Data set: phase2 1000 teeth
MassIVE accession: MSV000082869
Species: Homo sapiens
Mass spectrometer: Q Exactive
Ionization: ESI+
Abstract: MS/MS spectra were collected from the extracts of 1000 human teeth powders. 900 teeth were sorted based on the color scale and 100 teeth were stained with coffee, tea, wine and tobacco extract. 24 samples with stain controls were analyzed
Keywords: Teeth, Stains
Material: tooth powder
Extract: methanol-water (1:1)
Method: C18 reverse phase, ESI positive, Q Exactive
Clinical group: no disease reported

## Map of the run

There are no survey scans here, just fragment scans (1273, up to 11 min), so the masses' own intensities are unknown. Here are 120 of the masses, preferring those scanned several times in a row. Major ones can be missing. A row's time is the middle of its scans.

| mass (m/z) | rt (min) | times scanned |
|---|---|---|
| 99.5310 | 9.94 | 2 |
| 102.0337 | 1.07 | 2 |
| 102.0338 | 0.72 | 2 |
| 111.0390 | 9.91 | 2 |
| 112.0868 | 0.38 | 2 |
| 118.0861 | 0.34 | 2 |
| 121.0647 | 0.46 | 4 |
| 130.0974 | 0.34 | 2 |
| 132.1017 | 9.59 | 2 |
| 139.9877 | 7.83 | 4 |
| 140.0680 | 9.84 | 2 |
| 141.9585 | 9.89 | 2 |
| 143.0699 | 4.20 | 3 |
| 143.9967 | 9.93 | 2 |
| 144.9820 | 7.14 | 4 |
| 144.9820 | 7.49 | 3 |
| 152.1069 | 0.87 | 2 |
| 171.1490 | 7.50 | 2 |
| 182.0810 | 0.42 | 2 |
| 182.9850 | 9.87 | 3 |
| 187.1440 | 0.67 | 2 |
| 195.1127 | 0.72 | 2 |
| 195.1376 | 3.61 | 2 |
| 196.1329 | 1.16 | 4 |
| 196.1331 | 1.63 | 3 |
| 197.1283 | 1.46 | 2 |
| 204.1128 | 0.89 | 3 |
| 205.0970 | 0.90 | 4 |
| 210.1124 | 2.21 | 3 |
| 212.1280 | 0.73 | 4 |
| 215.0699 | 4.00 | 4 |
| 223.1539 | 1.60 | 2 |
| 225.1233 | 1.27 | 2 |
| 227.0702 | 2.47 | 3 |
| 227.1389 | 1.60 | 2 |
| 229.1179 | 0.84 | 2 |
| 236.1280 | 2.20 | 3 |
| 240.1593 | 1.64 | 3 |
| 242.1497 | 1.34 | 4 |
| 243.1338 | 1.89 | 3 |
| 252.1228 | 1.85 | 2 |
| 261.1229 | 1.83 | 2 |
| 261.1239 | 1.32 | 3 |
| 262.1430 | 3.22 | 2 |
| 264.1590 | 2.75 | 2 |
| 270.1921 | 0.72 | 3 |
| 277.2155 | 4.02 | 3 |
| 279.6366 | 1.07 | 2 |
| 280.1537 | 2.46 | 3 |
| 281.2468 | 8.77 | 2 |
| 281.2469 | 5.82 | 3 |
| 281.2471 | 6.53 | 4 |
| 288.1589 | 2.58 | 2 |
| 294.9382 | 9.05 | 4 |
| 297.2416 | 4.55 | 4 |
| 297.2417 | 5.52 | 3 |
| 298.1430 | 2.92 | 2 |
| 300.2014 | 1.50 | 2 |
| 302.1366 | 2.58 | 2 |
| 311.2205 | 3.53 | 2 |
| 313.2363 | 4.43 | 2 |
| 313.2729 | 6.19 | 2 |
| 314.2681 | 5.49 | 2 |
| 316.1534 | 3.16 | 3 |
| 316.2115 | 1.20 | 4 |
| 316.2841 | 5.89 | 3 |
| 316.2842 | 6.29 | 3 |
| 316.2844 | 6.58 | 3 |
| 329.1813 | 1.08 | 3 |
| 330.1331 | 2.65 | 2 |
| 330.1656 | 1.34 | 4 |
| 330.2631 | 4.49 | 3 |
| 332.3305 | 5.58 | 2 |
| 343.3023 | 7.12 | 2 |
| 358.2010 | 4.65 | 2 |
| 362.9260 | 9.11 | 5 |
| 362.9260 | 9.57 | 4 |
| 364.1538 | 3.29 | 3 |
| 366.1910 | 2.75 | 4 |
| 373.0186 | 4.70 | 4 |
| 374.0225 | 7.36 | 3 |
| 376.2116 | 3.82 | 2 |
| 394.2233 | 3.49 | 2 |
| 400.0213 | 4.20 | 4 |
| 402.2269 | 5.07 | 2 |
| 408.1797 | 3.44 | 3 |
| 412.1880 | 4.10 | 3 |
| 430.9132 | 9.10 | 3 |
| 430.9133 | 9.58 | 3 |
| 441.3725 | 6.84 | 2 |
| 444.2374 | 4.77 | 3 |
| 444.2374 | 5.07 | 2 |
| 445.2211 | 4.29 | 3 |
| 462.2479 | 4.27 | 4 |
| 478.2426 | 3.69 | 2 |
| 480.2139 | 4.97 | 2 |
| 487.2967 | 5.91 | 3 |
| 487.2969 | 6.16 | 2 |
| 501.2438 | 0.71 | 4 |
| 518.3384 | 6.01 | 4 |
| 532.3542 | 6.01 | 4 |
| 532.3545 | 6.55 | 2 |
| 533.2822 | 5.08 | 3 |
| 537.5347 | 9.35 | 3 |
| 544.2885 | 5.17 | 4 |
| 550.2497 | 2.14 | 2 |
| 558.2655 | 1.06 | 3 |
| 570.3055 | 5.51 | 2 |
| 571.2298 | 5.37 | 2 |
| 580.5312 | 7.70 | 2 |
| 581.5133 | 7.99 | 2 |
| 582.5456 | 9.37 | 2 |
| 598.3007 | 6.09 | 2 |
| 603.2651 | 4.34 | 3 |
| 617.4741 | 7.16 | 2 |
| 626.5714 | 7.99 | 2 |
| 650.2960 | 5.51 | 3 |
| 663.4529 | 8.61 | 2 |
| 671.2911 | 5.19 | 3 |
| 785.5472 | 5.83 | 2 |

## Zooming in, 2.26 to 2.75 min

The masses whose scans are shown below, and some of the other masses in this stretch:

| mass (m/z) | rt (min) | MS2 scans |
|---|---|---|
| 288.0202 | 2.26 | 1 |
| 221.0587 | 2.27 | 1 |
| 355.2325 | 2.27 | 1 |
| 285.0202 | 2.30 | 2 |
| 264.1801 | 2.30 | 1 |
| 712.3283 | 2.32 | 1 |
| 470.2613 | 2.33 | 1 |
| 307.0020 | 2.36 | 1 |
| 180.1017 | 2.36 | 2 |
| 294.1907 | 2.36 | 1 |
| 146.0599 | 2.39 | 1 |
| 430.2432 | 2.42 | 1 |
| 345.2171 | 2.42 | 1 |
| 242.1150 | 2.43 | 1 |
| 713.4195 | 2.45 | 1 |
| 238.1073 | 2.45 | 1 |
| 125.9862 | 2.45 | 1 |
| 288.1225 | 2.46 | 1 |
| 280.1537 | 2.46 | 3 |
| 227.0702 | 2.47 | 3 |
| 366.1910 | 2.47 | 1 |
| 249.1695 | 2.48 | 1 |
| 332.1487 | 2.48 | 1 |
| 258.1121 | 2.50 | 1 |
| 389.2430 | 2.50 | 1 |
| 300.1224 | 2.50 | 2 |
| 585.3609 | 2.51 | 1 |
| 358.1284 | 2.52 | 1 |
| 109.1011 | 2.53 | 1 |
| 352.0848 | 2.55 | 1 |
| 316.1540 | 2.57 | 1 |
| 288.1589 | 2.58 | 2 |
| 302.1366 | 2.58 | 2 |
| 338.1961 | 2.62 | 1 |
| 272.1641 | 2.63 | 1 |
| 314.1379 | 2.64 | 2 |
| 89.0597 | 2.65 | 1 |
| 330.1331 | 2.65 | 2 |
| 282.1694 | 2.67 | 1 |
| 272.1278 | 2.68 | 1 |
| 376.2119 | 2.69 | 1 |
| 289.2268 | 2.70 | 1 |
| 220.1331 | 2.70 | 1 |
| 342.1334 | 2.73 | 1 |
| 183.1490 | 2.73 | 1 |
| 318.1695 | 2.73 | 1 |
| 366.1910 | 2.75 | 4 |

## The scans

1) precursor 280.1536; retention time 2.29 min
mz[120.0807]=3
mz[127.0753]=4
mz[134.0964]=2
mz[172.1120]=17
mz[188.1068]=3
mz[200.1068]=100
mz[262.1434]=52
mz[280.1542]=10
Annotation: Composition C15H22NO4+; not identified further.
Peak assignments: 280.1542: C15H22NO4+ precursor; 262.1434: C15H20NO3+; 200.1068: C13H14NO+; 172.1120: C12H14N+

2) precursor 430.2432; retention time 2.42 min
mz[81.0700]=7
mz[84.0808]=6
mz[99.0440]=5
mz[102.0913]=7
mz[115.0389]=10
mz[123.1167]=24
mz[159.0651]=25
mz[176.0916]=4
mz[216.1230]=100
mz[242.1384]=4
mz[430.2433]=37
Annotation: [M+H]+ of C21H35NO8, probably COC(=O)CCC(=O)OCCN1C(C)(C)CC(OC(=O)CCC(=O)OC)CC1(C)C. Class: Carboxylic acids and derivatives.
Peak assignments: 430.2433: C21H36NO8+ precursor; 242.1384: C12H20NO4+; 216.1230: C10H18NO4+; 176.0916: C7H14NO4+; 159.0651: C7H11O4+ (piece *CCOC(=O)CCC(=O)OC); 123.1167: C9H15+; 115.0389: C5H7O3+ (piece *C(=O)CCC(=O)OC); 102.0913: C5H12NO+; 99.0440: C5H7O2+; 84.0808: C5H10N+ tetrahydropyridinium (piperidine type); 81.0700: C6H9+
Candidates for C21H35NO8 [M+H]+, with the chance of each: COC(=O)CCC(=O)OCCN1C(C)(C)CC(OC(=O)CCC(=O)OC)CC1(C)C 0.78; none of these 0.22

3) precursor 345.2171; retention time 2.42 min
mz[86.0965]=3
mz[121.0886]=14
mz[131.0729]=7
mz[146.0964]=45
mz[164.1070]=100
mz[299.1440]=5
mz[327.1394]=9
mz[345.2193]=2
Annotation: Ion formula probably C20H29N2O3+.
Peak assignments: 345.2193: C20H29N2O3+ precursor; 164.1070: C10H14NO+; 146.0964: C10H12N+; 121.0886: C8H11N+•

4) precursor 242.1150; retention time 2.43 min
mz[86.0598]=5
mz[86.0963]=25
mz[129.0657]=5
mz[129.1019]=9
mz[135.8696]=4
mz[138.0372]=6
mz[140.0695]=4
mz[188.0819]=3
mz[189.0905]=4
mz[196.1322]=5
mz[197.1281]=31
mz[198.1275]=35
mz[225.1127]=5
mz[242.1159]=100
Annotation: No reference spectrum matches. Formula: undetermined. Fragments with one fitting formula: 129.0657 C5H9N2O2+, 86.0963 C5H12N+, 86.0598 C4H8NO+. Possible markers: 86.0963 (leucine or isoleucine immonium).

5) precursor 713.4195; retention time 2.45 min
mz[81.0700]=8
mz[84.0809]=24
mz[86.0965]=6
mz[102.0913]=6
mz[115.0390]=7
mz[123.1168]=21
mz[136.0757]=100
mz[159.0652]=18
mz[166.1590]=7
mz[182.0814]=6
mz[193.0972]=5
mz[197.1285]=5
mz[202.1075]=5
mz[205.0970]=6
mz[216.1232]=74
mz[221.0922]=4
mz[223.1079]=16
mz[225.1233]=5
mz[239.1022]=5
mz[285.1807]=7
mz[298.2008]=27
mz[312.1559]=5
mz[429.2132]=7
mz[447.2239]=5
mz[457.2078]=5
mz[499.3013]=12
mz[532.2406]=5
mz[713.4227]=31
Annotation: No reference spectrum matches. Candidate ion formulas, none certain: C36H61N2O12+ 0.24. Fragments with one fitting formula: 166.1590 C11H20N+, 136.0757 C8H10NO+, 123.1168 C9H15+, 115.0390 C5H7O3+, 102.0913 C5H12NO+, 86.0965 C5H12N+, 84.0809 C5H10N+, 81.0700 C6H9+. Possible markers: 136.0757 (tyrosine immonium), 84.0809 (lysine or pipecolate immonium).

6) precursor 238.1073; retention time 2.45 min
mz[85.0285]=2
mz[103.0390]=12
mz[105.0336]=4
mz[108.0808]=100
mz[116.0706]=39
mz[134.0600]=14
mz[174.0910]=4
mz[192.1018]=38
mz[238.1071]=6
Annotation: Ion C12H16NO4+, likely [M+H]+ of C12H15NO4; structure open.
Peak assignments: 238.1071: C12H16NO4+ precursor; 192.1018: C11H14NO2+; 134.0600: C8H8NO+; 116.0706: C5H10NO2+; 108.0808: C7H10N+; 103.0390: C4H7O3+

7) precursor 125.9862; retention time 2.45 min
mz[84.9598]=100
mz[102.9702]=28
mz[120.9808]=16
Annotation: Probably not a sample metabolite as such: calcium adduct ion, CaC3H4NO2+.

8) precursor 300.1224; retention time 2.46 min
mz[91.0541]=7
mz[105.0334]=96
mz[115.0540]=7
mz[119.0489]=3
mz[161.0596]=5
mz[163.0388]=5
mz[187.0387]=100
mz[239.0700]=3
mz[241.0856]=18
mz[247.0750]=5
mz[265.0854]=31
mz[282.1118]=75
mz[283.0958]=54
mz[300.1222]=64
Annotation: Composition C17H18NO4+; not identified further. Class: Benzene and substituted derivatives.
Peak assignments: 300.1222: C17H18NO4+ precursor; 283.0958: C17H15O4+; 282.1118: C17H16NO3+; 265.0854: C17H13O3+; 247.0750: C17H11O2+; 241.0856: C15H13O3+; 187.0387: C11H7O3+; 163.0388: C9H7O3+; 161.0596: C10H9O2+; 115.0540: C9H7+; 105.0334: C7H5O+; 91.0541: C7H7+

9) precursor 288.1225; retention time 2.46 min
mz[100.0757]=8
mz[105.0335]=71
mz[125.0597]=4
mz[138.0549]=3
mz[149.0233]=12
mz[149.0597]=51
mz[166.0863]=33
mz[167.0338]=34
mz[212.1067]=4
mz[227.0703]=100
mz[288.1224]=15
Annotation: Composition C16H18NO4+; not identified further.
Peak assignments: 288.1224: C16H18NO4+ precursor; 227.0703: C14H11O3+; 167.0338: C8H7O4+; 166.0863: C9H12NO2+; 149.0597: C9H9O2+; 149.0233: C8H5O3+; 105.0335: C7H5O+; 100.0757: C5H10NO+
Candidates for C16H17NO4 [M+H]+, with the chance of each: O=C(NC(CO)Cc1ccc(O)c(O)c1)c1ccccc1 0.13; none of these 0.87

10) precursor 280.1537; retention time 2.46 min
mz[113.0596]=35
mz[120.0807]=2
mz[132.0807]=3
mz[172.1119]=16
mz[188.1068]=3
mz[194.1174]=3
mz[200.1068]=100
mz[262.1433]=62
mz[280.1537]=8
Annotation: Composition C15H22NO4+; not identified further.
Peak assignments: 280.1537: C15H22NO4+ precursor; 262.1433: C15H20NO3+; 200.1068: C13H14NO+; 172.1119: C12H14N+; 113.0596: C6H9O2+

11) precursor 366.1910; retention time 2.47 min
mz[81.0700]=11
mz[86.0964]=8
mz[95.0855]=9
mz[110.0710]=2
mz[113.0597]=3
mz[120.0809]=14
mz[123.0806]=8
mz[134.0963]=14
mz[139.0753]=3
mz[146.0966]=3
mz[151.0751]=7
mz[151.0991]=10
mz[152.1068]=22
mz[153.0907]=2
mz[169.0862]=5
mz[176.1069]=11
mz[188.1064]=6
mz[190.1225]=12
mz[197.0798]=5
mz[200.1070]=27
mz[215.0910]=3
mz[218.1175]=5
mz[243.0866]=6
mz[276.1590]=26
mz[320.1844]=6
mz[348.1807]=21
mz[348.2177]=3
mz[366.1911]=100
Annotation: Ion C19H28NO6+, likely [M+H]+ of C19H27NO6; structure open.
Peak assignments: 366.1911: C19H28NO6+ precursor; 348.1807: C19H26NO5+; 320.1844: C18H26NO4+; 276.1590: C16H22NO3+; 243.0866: C11H15O6+; 218.1175: C13H16NO2+; 215.0910: C10H15O5+; 200.1070: C13H14NO+; 197.0798: C10H13O4+; 190.1225: C12H16NO+; 188.1064: C12H14NO+; 176.1069: C11H14NO+; 169.0862: C9H13O3+; 153.0907: C9H13O2+; 152.1068: C9H14NO+; 151.0991: C9H13NO+•; 151.0751: C9H11O2+; 146.0966: C10H12N+; 139.0753: C8H11O2+; 134.0963: C9H12N+; 123.0806: C8H11O+; 120.0809: C8H10N+; 113.0597: C6H9O2+; 95.0855: C7H11+; 86.0964: C5H12N+; 81.0700: C6H9+

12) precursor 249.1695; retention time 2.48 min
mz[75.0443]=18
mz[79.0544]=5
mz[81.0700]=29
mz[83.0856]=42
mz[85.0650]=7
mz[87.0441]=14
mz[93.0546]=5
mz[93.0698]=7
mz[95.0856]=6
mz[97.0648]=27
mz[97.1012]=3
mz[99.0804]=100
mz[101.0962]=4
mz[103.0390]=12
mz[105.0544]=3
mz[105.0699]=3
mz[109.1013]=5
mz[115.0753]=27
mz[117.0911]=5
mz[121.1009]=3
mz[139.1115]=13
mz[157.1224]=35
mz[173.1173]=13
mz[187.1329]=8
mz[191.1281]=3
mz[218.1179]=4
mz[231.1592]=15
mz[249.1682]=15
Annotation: Ion C12H25O5+, likely [M+H]+ of C12H24O5; structure open.
Peak assignments: 249.1682: C12H25O5+ precursor; 231.1592: C12H23O4+; 187.1329: C10H19O3+; 173.1173: C9H17O3+; 157.1224: C9H17O2+; 139.1115: C9H15O+; 117.0911: C6H13O2+; 115.0753: C6H11O2+; 109.1013: C8H13+; 103.0390: C4H7O3+; 101.0962: C6H13O+; 99.0804: C6H11O+; 97.0648: C6H9O+; 95.0856: C7H11+; 93.0698: C7H9+; 93.0546: C3H9O3+; 87.0441: C4H7O2+; 85.0650: C5H9O+; 83.0856: C6H11+; 81.0700: C6H9+; 79.0544: C6H7+; 75.0443: C3H7O2+
Candidates for C12H24O5 [M+H]+, with the chance of each: C=CCOCC(CC)(CO)COCC(C)(O)O 0.09; C=CCOCC(CC)(CO)COCC(O)CO (in silico) 0.08; none of these 0.83

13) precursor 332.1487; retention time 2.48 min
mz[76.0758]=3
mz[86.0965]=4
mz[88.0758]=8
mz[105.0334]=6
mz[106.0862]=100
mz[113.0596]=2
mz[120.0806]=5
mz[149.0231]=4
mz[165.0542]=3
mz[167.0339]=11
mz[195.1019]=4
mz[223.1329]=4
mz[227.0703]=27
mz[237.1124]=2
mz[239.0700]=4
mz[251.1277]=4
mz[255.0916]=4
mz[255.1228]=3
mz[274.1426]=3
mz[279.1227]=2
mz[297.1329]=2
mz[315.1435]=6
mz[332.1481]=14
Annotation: [M+H]+ of C18H21NO5, probably O=C(c1ccccc1)c1ccc(O)c(CN(CCO)CCO)c1O.
Peak assignments: 332.1481: C18H22NO5+ precursor; 227.0703: C14H11O3+ (piece *Cc1c(O)ccc(C(=O)c2ccccc2)c1O); 167.0339: C8H7O4+; 120.0806: C8H10N+; 106.0862: C4H12NO2+ (piece *N(CCO)CCO); 105.0334: C7H5O+ benzoyl; 88.0758: C4H10NO+; 86.0965: C5H12N+
Candidates for C18H21NO5 [M+H]+, with the chance of each: O=C(c1ccccc1)c1ccc(O)c(CN(CCO)CCO)c1O 0.74; none of these 0.26

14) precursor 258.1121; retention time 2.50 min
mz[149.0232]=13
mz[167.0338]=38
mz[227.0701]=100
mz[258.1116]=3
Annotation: Ion formula probably C15H16NO3+.
Peak assignments: 258.1116: C15H16NO3+ precursor; 227.0701: C14H11O3+; 149.0232: C8H5O3+

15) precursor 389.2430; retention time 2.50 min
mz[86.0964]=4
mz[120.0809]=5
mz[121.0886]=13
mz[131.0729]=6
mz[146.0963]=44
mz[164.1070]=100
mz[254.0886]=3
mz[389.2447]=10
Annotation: Ion formula probably C22H33N2O4+.
Peak assignments: 389.2447: C22H33N2O4+ precursor; 164.1070: C10H14NO+; 146.0963: C10H12N+; 121.0886: C8H11N+•; 120.0809: C8H10N+; 86.0964: C5H12N+

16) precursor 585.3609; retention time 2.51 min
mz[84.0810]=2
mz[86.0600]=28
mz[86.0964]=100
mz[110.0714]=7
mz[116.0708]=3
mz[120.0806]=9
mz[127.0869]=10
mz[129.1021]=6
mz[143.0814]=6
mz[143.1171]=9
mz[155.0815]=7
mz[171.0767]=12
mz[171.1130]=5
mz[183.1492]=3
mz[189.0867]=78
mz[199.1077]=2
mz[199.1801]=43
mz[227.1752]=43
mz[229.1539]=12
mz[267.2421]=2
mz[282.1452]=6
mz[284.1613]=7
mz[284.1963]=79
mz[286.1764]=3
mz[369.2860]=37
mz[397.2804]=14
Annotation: Ion formula probably C27H49N6O8+.
Peak assignments: 369.2860: C19H37N4O3+; 284.1963: C14H26N3O3+; 284.1613: C13H22N3O4+; 282.1452: C13H20N3O4+; 229.1539: C11H21N2O3+; 227.1752: C12H23N2O2+; 199.1801: C11H23N2O+; 189.0867: C7H13N2O4+; 171.1130: C8H15N2O2+; 171.0767: C7H11N2O3+; 155.0815: C7H11N2O2+; 143.1171: C7H15N2O+; 143.0814: C6H11N2O2+; 129.1021: C6H13N2O+; 127.0869: C6H11N2O+; 120.0806: C8H10N+; 110.0714: C5H8N3+; 86.0964: C5H12N+; 86.0600: C4H8NO+

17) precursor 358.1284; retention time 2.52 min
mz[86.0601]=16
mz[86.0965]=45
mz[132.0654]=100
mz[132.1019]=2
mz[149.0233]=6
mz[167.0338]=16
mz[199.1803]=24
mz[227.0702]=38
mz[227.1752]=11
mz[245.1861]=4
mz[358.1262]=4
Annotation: Formula only (level 4): ion C19H20NO6+; adduct uncertain.
Peak assignments: 358.1262: C19H20NO6+ precursor; 227.0702: C14H11O3+; 167.0338: C8H7O4+; 149.0233: C8H5O3+; 132.0654: C5H10NO3+; 86.0965: C5H12N+; 86.0601: C4H8NO+

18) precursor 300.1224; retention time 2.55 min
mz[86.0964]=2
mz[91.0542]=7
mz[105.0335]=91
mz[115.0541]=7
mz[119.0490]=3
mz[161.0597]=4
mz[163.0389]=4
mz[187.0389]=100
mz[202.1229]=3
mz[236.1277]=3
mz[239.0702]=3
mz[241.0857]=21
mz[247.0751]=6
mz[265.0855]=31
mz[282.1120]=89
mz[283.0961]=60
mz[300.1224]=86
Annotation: Composition C17H18NO4+; not identified further. Class: Benzene and substituted derivatives.
Peak assignments: 300.1224: C17H18NO4+ precursor; 283.0961: C17H15O4+; 282.1120: C17H16NO3+; 265.0855: C17H13O3+; 247.0751: C17H11O2+; 241.0857: C15H13O3+; 187.0389: C11H7O3+; 161.0597: C10H9O2+; 115.0541: C9H7+; 105.0335: C7H5O+; 91.0542: C7H7+

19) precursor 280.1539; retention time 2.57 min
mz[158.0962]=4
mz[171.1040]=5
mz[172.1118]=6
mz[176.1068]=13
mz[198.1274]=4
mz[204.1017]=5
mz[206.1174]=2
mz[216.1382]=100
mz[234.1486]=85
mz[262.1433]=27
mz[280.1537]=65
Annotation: Composition C15H22NO4+; not identified further.
Peak assignments: 280.1537: C15H22NO4+ precursor; 262.1433: C15H20NO3+; 234.1486: C14H20NO2+; 216.1382: C14H18NO+; 204.1017: C12H14NO2+; 176.1068: C11H14NO+; 172.1118: C12H14N+

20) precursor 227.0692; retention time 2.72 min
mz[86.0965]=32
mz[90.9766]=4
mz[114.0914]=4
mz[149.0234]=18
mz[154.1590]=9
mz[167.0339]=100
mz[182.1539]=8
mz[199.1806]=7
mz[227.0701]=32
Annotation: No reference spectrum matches. Formula: undetermined. Losses from the precursor: C6H6 to 149.0234. Fragments with one fitting formula: 86.0965 C5H12N+. Possible markers: 86.0965 (leucine or isoleucine immonium).

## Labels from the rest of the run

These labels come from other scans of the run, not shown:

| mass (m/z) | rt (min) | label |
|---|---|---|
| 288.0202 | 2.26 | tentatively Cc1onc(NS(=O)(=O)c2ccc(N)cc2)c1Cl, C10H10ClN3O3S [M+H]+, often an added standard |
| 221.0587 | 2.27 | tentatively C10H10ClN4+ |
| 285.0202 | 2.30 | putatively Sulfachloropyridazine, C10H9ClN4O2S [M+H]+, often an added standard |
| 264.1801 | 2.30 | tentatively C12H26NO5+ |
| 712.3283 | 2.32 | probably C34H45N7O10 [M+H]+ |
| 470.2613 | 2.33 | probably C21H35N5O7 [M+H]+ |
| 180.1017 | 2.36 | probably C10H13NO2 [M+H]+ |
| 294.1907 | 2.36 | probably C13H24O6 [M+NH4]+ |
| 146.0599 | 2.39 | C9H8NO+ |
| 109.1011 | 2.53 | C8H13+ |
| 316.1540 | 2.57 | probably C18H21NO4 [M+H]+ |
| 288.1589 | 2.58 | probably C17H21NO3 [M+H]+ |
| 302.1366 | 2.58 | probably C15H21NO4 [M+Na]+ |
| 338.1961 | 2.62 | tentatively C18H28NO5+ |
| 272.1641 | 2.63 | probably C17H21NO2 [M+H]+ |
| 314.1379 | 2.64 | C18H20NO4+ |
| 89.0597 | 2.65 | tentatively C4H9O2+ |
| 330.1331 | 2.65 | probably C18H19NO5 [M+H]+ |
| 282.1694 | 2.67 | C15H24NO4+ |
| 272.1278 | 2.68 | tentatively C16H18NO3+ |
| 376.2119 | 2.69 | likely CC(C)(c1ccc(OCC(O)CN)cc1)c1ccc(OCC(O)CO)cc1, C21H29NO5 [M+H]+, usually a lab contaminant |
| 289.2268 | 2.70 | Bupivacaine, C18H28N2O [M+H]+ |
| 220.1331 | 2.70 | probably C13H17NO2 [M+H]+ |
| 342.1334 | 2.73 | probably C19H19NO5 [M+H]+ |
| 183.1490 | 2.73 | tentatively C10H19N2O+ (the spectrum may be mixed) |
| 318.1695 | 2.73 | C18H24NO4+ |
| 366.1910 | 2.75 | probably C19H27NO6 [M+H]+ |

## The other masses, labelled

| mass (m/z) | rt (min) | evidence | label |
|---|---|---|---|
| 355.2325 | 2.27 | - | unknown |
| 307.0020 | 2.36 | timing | probably [M+Na]+ of the molecule that gives 285.0202 (putatively Sulfachloropyridazine), often an added standard |
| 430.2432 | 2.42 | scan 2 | likely COC(=O)CCC(=O)OCCN1C(C)(C)CC(OC(=O)CCC(=O)OC)CC1(C)C, C21H35NO8 [M+H]+, usually a lab contaminant |
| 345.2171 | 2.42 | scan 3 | tentatively C20H29N2O3+ |
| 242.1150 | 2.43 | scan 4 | unknown |
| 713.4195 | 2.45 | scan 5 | unknown |
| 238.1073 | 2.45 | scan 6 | probably C12H15NO4 [M+H]+ |
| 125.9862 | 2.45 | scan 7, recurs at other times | probably a calcium adduct ion (perhaps background, or a peak's tail) |
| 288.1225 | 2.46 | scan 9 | C16H18NO4+ |
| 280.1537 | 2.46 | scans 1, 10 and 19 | C15H22NO4+ |
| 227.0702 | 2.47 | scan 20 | unknown |
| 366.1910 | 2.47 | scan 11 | probably C19H27NO6 [M+H]+ |
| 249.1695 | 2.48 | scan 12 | probably C12H24O5 [M+H]+ |
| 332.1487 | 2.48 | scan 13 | likely O=C(c1ccccc1)c1ccc(O)c(CN(CCO)CCO)c1O, C18H21NO5 [M+H]+ |
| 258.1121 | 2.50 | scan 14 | tentatively C15H16NO3+ |
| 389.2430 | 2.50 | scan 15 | tentatively C22H33N2O4+ |
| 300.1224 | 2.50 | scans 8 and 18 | C17H18NO4+ |
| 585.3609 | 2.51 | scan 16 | tentatively C27H49N6O8+ |
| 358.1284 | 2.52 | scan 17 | C19H20NO6+ |
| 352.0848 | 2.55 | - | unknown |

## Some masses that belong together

- At 2.30 min, 2 masses probably come from one molecule, putatively Sulfachloropyridazine (C10H9ClN4O2S), often an added standard: 285.0202 [M+H]+ and 307.0020 [M+Na]+.